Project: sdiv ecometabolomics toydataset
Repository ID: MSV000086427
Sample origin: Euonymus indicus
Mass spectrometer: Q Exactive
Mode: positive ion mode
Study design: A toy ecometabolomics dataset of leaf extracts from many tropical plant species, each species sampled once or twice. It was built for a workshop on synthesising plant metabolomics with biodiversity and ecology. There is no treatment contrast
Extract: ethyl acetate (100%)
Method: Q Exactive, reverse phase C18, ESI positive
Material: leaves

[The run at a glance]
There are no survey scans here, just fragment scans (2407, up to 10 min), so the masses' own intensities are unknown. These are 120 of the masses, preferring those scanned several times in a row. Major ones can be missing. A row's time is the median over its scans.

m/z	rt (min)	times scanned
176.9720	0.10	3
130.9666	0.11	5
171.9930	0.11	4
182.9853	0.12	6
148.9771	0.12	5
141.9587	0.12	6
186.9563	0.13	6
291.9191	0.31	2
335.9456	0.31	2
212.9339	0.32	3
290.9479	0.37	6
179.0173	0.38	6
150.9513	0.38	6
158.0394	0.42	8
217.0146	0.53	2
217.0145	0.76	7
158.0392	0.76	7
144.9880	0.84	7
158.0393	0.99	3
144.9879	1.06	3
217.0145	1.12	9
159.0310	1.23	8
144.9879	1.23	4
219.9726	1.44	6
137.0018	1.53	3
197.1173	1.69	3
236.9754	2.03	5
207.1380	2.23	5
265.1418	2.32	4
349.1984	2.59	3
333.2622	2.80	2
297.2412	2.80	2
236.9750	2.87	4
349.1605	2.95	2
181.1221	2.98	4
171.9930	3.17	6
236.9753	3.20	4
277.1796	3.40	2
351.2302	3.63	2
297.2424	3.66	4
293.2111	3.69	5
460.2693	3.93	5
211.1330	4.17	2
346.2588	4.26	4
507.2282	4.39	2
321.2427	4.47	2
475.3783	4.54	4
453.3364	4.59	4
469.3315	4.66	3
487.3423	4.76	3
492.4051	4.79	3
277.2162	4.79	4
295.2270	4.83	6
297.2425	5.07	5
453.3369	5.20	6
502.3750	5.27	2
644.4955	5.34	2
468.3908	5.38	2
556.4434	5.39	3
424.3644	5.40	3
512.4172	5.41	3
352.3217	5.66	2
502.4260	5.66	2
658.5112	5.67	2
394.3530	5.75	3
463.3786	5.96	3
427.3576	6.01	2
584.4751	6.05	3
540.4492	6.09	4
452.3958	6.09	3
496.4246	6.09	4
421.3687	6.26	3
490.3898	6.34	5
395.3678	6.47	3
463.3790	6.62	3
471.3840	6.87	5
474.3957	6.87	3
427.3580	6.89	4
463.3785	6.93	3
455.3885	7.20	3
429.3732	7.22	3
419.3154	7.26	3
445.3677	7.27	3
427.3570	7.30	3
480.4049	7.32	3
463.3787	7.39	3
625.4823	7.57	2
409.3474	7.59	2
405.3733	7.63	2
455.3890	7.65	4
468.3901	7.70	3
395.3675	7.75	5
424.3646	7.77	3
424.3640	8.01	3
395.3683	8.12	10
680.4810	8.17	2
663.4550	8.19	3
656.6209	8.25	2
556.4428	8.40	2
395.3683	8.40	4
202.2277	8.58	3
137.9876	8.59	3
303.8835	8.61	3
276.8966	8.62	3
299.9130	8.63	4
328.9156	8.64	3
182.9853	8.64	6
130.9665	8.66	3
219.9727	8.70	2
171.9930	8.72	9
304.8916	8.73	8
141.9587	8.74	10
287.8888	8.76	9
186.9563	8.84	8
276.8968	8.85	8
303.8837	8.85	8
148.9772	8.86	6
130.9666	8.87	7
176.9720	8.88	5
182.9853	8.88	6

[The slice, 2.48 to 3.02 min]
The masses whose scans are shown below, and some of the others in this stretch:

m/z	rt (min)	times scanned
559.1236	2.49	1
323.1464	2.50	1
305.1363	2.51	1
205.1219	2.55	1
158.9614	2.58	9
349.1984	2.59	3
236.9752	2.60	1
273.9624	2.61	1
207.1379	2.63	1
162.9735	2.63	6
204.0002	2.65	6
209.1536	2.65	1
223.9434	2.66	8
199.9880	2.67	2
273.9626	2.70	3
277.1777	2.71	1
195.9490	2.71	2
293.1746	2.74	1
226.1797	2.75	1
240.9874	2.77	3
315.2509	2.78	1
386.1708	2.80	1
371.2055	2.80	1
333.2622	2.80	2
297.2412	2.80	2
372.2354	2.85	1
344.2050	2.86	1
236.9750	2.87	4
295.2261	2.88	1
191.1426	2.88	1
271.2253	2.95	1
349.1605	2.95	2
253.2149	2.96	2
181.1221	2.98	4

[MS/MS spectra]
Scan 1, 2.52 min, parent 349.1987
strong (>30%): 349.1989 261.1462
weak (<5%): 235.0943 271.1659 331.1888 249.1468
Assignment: C18H30NaO5+; most likely C18H30O5 as [M+Na]+. No structure assigned.
Peak formulas, by exact mass: m/z 235.0943 C11H16NaO4+ loss of C7H14O; m/z 249.1468 C13H22NaO3+ loss of C5H8O2; m/z 261.1462 C14H22NaO3+ loss of C4H8O2; m/z 331.1888 C18H28NaO4+ loss of H2O; m/z 349.1989 C18H30NaO5+ (precursor)

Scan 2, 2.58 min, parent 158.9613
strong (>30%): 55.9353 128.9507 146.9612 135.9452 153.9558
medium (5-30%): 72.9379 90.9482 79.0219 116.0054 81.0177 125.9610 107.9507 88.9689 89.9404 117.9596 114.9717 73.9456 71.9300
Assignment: Likely salt cluster ion.

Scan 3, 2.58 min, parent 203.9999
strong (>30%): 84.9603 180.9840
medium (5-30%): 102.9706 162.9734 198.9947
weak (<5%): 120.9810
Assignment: Likely inorganic or metal-containing ion.

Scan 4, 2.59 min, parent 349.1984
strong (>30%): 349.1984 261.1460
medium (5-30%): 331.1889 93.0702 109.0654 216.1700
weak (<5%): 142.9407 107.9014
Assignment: Best ion formula, uncertain: C18H30NaO5+.
Peak formulas, by exact mass: m/z 93.0702 C7H9+; m/z 109.0654 C7H9O+; m/z 261.1460 C14H22NaO3+ loss of C4H8O2; m/z 331.1889 C18H28NaO4+ loss of H2O; m/z 349.1984 C18H30NaO5+ (precursor)

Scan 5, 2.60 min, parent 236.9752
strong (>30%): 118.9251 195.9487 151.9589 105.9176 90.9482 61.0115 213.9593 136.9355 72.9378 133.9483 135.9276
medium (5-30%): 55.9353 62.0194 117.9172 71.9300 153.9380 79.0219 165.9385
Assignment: Likely inorganic or metal-containing ion.

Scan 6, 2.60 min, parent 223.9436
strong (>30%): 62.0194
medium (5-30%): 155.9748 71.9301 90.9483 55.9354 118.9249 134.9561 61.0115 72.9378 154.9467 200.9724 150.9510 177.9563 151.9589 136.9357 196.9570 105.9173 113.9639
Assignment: Likely inorganic or metal-containing ion.

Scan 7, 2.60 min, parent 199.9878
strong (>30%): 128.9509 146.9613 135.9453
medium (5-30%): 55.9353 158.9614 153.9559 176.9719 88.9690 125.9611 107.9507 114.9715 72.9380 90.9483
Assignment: Likely inorganic or metal-containing ion.

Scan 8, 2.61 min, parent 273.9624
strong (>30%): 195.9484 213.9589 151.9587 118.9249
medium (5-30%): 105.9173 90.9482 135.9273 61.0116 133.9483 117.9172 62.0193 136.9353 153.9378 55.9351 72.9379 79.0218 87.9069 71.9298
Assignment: Likely inorganic or metal-containing ion.

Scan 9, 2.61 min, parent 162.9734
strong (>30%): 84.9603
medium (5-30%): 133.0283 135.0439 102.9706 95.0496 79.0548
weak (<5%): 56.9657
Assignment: Likely calcium adduct ion: CaC3H7O3S+.

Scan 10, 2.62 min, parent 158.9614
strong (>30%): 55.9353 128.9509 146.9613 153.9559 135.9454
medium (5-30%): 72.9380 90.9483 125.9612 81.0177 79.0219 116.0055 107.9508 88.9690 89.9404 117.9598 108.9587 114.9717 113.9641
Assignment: Likely salt cluster ion.

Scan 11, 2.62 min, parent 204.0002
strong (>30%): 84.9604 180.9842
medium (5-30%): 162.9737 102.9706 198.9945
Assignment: Likely inorganic or metal-containing ion.

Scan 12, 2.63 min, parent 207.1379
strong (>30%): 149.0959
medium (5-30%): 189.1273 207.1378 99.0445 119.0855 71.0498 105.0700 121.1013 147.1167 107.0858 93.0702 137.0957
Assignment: Composition C13H19O2+; not identified further.
Peak formulas, by exact mass: m/z 71.0498 C4H7O+ loss of C9H12O; m/z 93.0702 C7H9+ loss of C6H10O2; m/z 99.0445 C5H7O2+ loss of C8H12; m/z 105.0700 C8H9+ loss of C5H10O2; m/z 107.0858 C8H11+ loss of C5H8O2; m/z 119.0855 C9H11+ loss of C4H8O2; m/z 121.1013 C9H13+ loss of C4H6O2; m/z 137.0957 C9H13O+ loss of C4H6O; m/z 147.1167 C11H15+ loss of C2H4O2; m/z 149.0959 C10H13O+ loss of C3H6O; m/z 189.1273 C13H17O+ loss of H2O; m/z 207.1378 C13H19O2+ (precursor)

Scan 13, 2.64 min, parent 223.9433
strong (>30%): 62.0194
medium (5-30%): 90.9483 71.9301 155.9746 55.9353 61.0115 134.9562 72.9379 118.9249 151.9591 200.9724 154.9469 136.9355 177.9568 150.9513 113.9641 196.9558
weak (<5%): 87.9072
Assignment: Likely inorganic or metal-containing ion.

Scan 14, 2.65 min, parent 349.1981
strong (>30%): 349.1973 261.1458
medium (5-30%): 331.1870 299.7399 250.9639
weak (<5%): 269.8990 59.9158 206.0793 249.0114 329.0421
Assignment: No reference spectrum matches. Ranked ion formulas (unconfirmed): C15H29N2O7+, score 0.39; C16H33N2O2S2+, score 0.09.

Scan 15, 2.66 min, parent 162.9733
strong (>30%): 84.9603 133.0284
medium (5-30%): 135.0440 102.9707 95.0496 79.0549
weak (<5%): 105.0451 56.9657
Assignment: Likely calcium adduct ion: CaC3H7O3S+.

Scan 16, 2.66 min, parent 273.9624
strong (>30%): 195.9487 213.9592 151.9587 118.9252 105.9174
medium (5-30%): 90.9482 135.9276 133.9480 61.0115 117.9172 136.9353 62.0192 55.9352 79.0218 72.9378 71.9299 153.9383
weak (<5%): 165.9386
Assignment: Likely inorganic or metal-containing ion.

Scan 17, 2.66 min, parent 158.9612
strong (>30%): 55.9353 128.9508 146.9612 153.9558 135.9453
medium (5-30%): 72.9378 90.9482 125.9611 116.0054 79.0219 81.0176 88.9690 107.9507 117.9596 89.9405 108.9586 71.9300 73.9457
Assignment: Likely inorganic or metal-containing ion.

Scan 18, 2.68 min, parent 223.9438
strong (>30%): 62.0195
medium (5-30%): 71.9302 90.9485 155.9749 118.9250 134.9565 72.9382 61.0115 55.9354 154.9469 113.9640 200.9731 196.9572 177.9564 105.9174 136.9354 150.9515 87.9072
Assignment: Likely inorganic or metal-containing ion.

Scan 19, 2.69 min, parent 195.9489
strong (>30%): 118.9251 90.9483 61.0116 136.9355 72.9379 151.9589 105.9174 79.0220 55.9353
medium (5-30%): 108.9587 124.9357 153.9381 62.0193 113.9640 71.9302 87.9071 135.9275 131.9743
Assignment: Likely inorganic or metal-containing ion.

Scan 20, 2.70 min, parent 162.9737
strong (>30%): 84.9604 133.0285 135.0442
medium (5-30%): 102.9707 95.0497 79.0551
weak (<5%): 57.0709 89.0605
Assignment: Likely calcium adduct ion: CaC3H7O3S+.

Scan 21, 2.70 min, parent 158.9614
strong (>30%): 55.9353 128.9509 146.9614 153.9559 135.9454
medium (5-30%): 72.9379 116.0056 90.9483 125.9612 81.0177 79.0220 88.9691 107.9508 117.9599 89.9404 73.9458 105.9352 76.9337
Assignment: Likely salt cluster ion.

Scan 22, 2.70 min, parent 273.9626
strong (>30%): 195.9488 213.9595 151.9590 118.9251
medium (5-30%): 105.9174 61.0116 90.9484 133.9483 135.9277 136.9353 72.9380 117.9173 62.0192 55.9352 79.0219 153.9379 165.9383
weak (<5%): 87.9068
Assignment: Likely inorganic or metal-containing ion.

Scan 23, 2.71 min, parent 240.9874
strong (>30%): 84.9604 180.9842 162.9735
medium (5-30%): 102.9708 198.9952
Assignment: Likely inorganic or metal-containing ion.

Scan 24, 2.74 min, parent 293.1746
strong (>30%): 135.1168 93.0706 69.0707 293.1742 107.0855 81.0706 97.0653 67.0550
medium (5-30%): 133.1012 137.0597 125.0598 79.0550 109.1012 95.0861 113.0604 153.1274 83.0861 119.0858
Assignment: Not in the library, but it fragments like 10-Hydroxydecanoic acid (O=C(O)CCCCCCCCCO) offset by +104.0262 = +C7H4O. Ion C17H25O4+, neutral C17H24O4. The formula is firmer than the structure.
Peak formulas, by exact mass: m/z 67.0550 C5H7+; m/z 69.0707 C5H9+; m/z 79.0550 C6H7+; m/z 81.0706 C6H9+; m/z 83.0861 C6H11+; m/z 93.0706 C7H9+; m/z 95.0861 C7H11+ loss of C10H14O4; m/z 97.0653 C6H9O+ loss of C11H16O3; m/z 107.0855 C8H11+ loss of C9H14O4; m/z 109.1012 C8H13+ loss of C9H12O4; m/z 135.1168 C10H15+ loss of C7H10O4; m/z 153.1274 C10H17O+ loss of C7H8O3; m/z 293.1742 C17H25O4+ (precursor)

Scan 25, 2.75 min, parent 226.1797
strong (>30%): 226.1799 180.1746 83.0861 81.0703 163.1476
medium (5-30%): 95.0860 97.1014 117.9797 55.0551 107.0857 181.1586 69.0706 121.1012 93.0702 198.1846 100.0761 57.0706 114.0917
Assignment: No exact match. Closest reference: FA 13:1;O2 ([M+H-H2O]+ 227.1642), shifted by -0.9840 (+HN -O). That gives C13H24NO2+. Likely change: O replaced by NH (such as acid to amide). The scaffold is a hypothesis.
Peak formulas, by exact mass: m/z 55.0551 C4H7+ loss of C9H17NO2; m/z 57.0706 C4H9+ loss of C9H15NO2; m/z 69.0706 C5H9+ loss of C8H15NO2; m/z 81.0703 C6H9+ loss of C7H15NO2; m/z 83.0861 C6H11+ loss of C7H13NO2; m/z 93.0702 C7H9+ loss of C6H15NO2; m/z 95.0860 C7H11+ loss of C6H13NO2; m/z 97.1014 C7H13+ loss of C6H11NO2; m/z 100.0761 C5H10NO+ loss of C8H14O; m/z 107.0857 C8H11+ loss of C5H13NO2; m/z 114.0917 C6H12NO+ loss of C7H12O; m/z 121.1012 C9H13+ loss of C4H11NO2; m/z 180.1746 C12H22N+ loss of CH2O2; m/z 181.1586 C12H21O+ loss of CH3NO; m/z 226.1799 C13H24NO2+ (precursor)

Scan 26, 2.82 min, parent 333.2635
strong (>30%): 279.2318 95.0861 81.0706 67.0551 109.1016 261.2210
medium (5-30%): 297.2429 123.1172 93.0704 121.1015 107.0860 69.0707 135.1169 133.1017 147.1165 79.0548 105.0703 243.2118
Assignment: C18H37O5+; most likely C18H36O5 as [M+H]+. No structure assigned. Class: Fatty Acyls.
Peak formulas, by exact mass: m/z 67.0551 C5H7+; m/z 69.0707 C5H9+; m/z 79.0548 C6H7+; m/z 81.0706 C6H9+; m/z 93.0704 C7H9+; m/z 95.0861 C7H11+; m/z 105.0703 C8H9+; m/z 107.0860 C8H11+; m/z 109.1016 C8H13+; m/z 121.1015 C9H13+; m/z 123.1172 C9H15+; m/z 133.1017 C10H13+; m/z 135.1169 C10H15+; m/z 147.1165 C11H15+; m/z 243.2118 C18H27+; m/z 279.2318 C18H31O2+ loss of 3 H2O; m/z 297.2429 C18H33O3+ loss of 2 H2O
Possible structures for C18H36O5 [M+H]+ (probability): CCCCCC(O)C(O)CC(O)CCCCCCCCC(=O)O (in silico) (0.05); 9,10,13-trihydroxystearic acid, CCCCCC(O)CCC(O)C(O)CCCCCCCC(=O)O (0.04); 9,12,13-trihydroxyoctadecanoic acid, CCCCCC(O)C(O)CCC(O)CCCCCCCC(=O)O (in silico) (0.03); something else (0.88)

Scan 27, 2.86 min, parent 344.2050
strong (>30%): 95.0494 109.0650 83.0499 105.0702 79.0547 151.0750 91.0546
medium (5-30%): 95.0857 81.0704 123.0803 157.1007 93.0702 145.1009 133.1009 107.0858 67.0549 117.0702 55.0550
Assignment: C17H30NO6+; most likely C17H26O6 as [M+NH4]+. No structure assigned.
Peak formulas, by exact mass: m/z 55.0550 C4H7+; m/z 67.0549 C5H7+; m/z 79.0547 C6H7+; m/z 81.0704 C6H9+; m/z 83.0499 C5H7O+; m/z 91.0546 C7H7+; m/z 93.0702 C7H9+; m/z 95.0494 C6H7O+; m/z 95.0857 C7H11+; m/z 105.0702 C8H9+; m/z 107.0858 C8H11+; m/z 109.0650 C7H9O+; m/z 117.0702 C9H9+; m/z 123.0803 C8H11O+; m/z 133.1009 C10H13+; m/z 145.1009 C11H13+; m/z 151.0750 C9H11O2+ loss of C8H19NO4; m/z 157.1007 C12H13+

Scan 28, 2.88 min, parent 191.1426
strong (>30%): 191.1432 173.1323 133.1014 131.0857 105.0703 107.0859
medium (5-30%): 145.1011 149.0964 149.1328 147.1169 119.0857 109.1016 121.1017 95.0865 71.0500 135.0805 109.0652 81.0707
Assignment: Composition C13H19O+; not identified further.
Peak formulas, by exact mass: m/z 71.0500 C4H7O+ loss of C9H12; m/z 81.0707 C6H9+ loss of C7H10O; m/z 95.0865 C7H11+ loss of C6H8O; m/z 105.0703 C8H9+ loss of C5H10O; m/z 107.0859 C8H11+ loss of C5H8O; m/z 109.0652 C7H9O+ loss of C6H10; m/z 109.1016 C8H13+ loss of C5H6O; m/z 119.0857 C9H11+ loss of C4H8O; m/z 121.1017 C9H13+ loss of C4H6O; m/z 131.0857 C10H11+ loss of C3H8O; m/z 133.1014 C10H13+ loss of C3H6O; m/z 135.0805 C9H11O+ loss of C4H8; m/z 145.1011 C11H13+ loss of C2H6O; m/z 147.1169 C11H15+ loss of C2H4O; m/z 149.0964 C10H13O+ loss of C3H6; m/z 149.1328 C11H17+ loss of C2H2O; m/z 173.1323 C13H17+ loss of H2O; m/z 191.1432 C13H19O+ (precursor)
Possible structures for C13H18O [M+H]+ (probability): 4-(2,6,6-trimethylcyclohex-2-en-1-ylidene)but-3-en-2-one, CC(=O)C=C=C1C(C)=CCCC1(C)C (0.25); 4-(6,6-dimethyl-2-bicyclo[3.1.1]hept-2-enyl)but-3-en-2-one, CC(=O)C=CC1=CCC2CC1C2(C)C (0.07); 6,10-dimethylundeca-3,5,7,9-tetraen-2-one, CC(=O)C=CC=C(C)C=CC=C(C)C (0.04); CC(=O)C=CC1=C(C)CC2C1C2(C)C (0.04); something else (0.60)

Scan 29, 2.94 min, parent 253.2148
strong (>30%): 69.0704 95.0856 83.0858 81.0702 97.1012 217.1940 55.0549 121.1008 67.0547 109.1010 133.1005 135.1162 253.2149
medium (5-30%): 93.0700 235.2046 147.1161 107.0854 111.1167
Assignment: Composition C16H29O2+; not identified further.
Peak formulas, by exact mass: m/z 55.0549 C4H7+ loss of C12H22O2; m/z 67.0547 C5H7+ loss of C11H22O2; m/z 69.0704 C5H9+ loss of C11H20O2; m/z 81.0702 C6H9+ loss of C10H20O2; m/z 83.0858 C6H11+ loss of C10H18O2; m/z 93.0700 C7H9+ loss of C9H20O2; m/z 95.0856 C7H11+ loss of C9H18O2; m/z 97.1012 C7H13+ loss of C9H16O2; m/z 107.0854 C8H11+ loss of C8H18O2; m/z 109.1010 C8H13+ loss of C8H16O2; m/z 111.1167 C8H15+ loss of C8H14O2; m/z 121.1008 C9H13+ loss of C7H16O2; m/z 253.2149 C16H29O2+ (precursor)

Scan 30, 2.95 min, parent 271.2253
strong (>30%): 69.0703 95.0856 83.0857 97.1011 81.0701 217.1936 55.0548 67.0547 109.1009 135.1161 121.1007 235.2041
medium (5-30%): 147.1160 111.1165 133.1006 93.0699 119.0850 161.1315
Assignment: Composition C16H31O3+; not identified further.
Peak formulas, by exact mass: m/z 55.0548 C4H7+; m/z 67.0547 C5H7+; m/z 69.0703 C5H9+; m/z 81.0701 C6H9+ loss of C10H22O3; m/z 83.0857 C6H11+ loss of C10H20O3; m/z 93.0699 C7H9+; m/z 95.0856 C7H11+ loss of C9H20O3; m/z 97.1011 C7H13+ loss of C9H18O3; m/z 109.1009 C8H13+ loss of C8H18O3; m/z 111.1165 C8H15+ loss of C8H16O3; m/z 119.0850 C9H11+; m/z 121.1007 C9H13+

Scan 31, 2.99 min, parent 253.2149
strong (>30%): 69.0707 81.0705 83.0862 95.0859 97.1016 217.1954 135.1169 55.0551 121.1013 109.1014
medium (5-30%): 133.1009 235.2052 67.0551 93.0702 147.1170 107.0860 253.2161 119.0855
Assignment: Composition C16H29O2+; not identified further.
Peak formulas, by exact mass: m/z 55.0551 C4H7+ loss of C12H22O2; m/z 67.0551 C5H7+ loss of C11H22O2; m/z 69.0707 C5H9+ loss of C11H20O2; m/z 81.0705 C6H9+ loss of C10H20O2; m/z 83.0862 C6H11+ loss of C10H18O2; m/z 93.0702 C7H9+ loss of C9H20O2; m/z 95.0859 C7H11+ loss of C9H18O2; m/z 97.1016 C7H13+ loss of C9H16O2; m/z 107.0860 C8H11+ loss of C8H18O2; m/z 109.1014 C8H13+ loss of C8H16O2; m/z 119.0855 C9H11+; m/z 121.1013 C9H13+ loss of C7H16O2; m/z 133.1009 C10H13+; m/z 135.1169 C10H15+ loss of C6H14O2; m/z 217.1954 C16H25+ loss of 2 H2O; m/z 253.2161 C16H29O2+ (precursor)

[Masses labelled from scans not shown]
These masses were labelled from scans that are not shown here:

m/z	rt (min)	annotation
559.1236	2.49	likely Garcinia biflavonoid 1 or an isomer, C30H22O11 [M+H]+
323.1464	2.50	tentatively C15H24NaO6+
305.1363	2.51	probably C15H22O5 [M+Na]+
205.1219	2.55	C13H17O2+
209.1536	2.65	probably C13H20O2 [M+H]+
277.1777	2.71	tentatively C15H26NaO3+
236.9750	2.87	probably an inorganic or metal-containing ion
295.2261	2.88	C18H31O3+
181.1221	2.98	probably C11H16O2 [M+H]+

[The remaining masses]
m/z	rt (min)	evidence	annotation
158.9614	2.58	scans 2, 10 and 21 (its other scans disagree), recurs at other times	probably a salt cluster ion (perhaps background, or a peak's tail)
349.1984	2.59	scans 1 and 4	probably C18H30O5 [M+Na]+
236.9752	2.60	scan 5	probably an inorganic or metal-containing ion
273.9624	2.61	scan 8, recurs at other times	probably an inorganic or metal-containing ion (perhaps background, or a peak's tail)
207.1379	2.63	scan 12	C13H19O2+
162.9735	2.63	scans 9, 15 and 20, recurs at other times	probably a calcium adduct ion (perhaps background, or a peak's tail)
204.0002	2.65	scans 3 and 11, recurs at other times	probably an inorganic or metal-containing ion (perhaps background, or a peak's tail)
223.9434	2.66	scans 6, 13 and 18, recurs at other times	probably an inorganic or metal-containing ion (perhaps background, or a peak's tail)
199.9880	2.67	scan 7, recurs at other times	probably an inorganic or metal-containing ion (perhaps background, or a peak's tail)
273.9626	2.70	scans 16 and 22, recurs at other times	probably an inorganic or metal-containing ion (perhaps background, or a peak's tail)
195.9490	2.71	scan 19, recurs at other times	probably an inorganic or metal-containing ion (perhaps background, or a peak's tail)
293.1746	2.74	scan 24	C17H25O4+
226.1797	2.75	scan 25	C13H24NO2+
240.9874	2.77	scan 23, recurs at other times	probably an inorganic or metal-containing ion (perhaps background, or a peak's tail)
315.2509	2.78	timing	probably [M+H-H2O]+ of the molecule that gives 333.2622 (C18H36O5)
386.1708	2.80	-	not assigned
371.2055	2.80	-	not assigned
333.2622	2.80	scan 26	probably C18H36O5 [M+H]+
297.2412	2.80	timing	probably [M+H-2H2O]+ of the molecule that gives 333.2622 (C18H36O5)
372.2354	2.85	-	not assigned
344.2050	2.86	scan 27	probably C17H26O6 [M+NH4]+
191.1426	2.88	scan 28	C13H19O+
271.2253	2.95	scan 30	C16H31O3+
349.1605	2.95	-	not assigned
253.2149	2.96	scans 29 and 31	C16H29O2+

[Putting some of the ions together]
- At 2.80 min, 3 masses probably come from one molecule, C18H36O5: 333.2622 [M+H]+, 315.2509 [M+H-H2O]+ and 297.2412 [M+H-2H2O]+.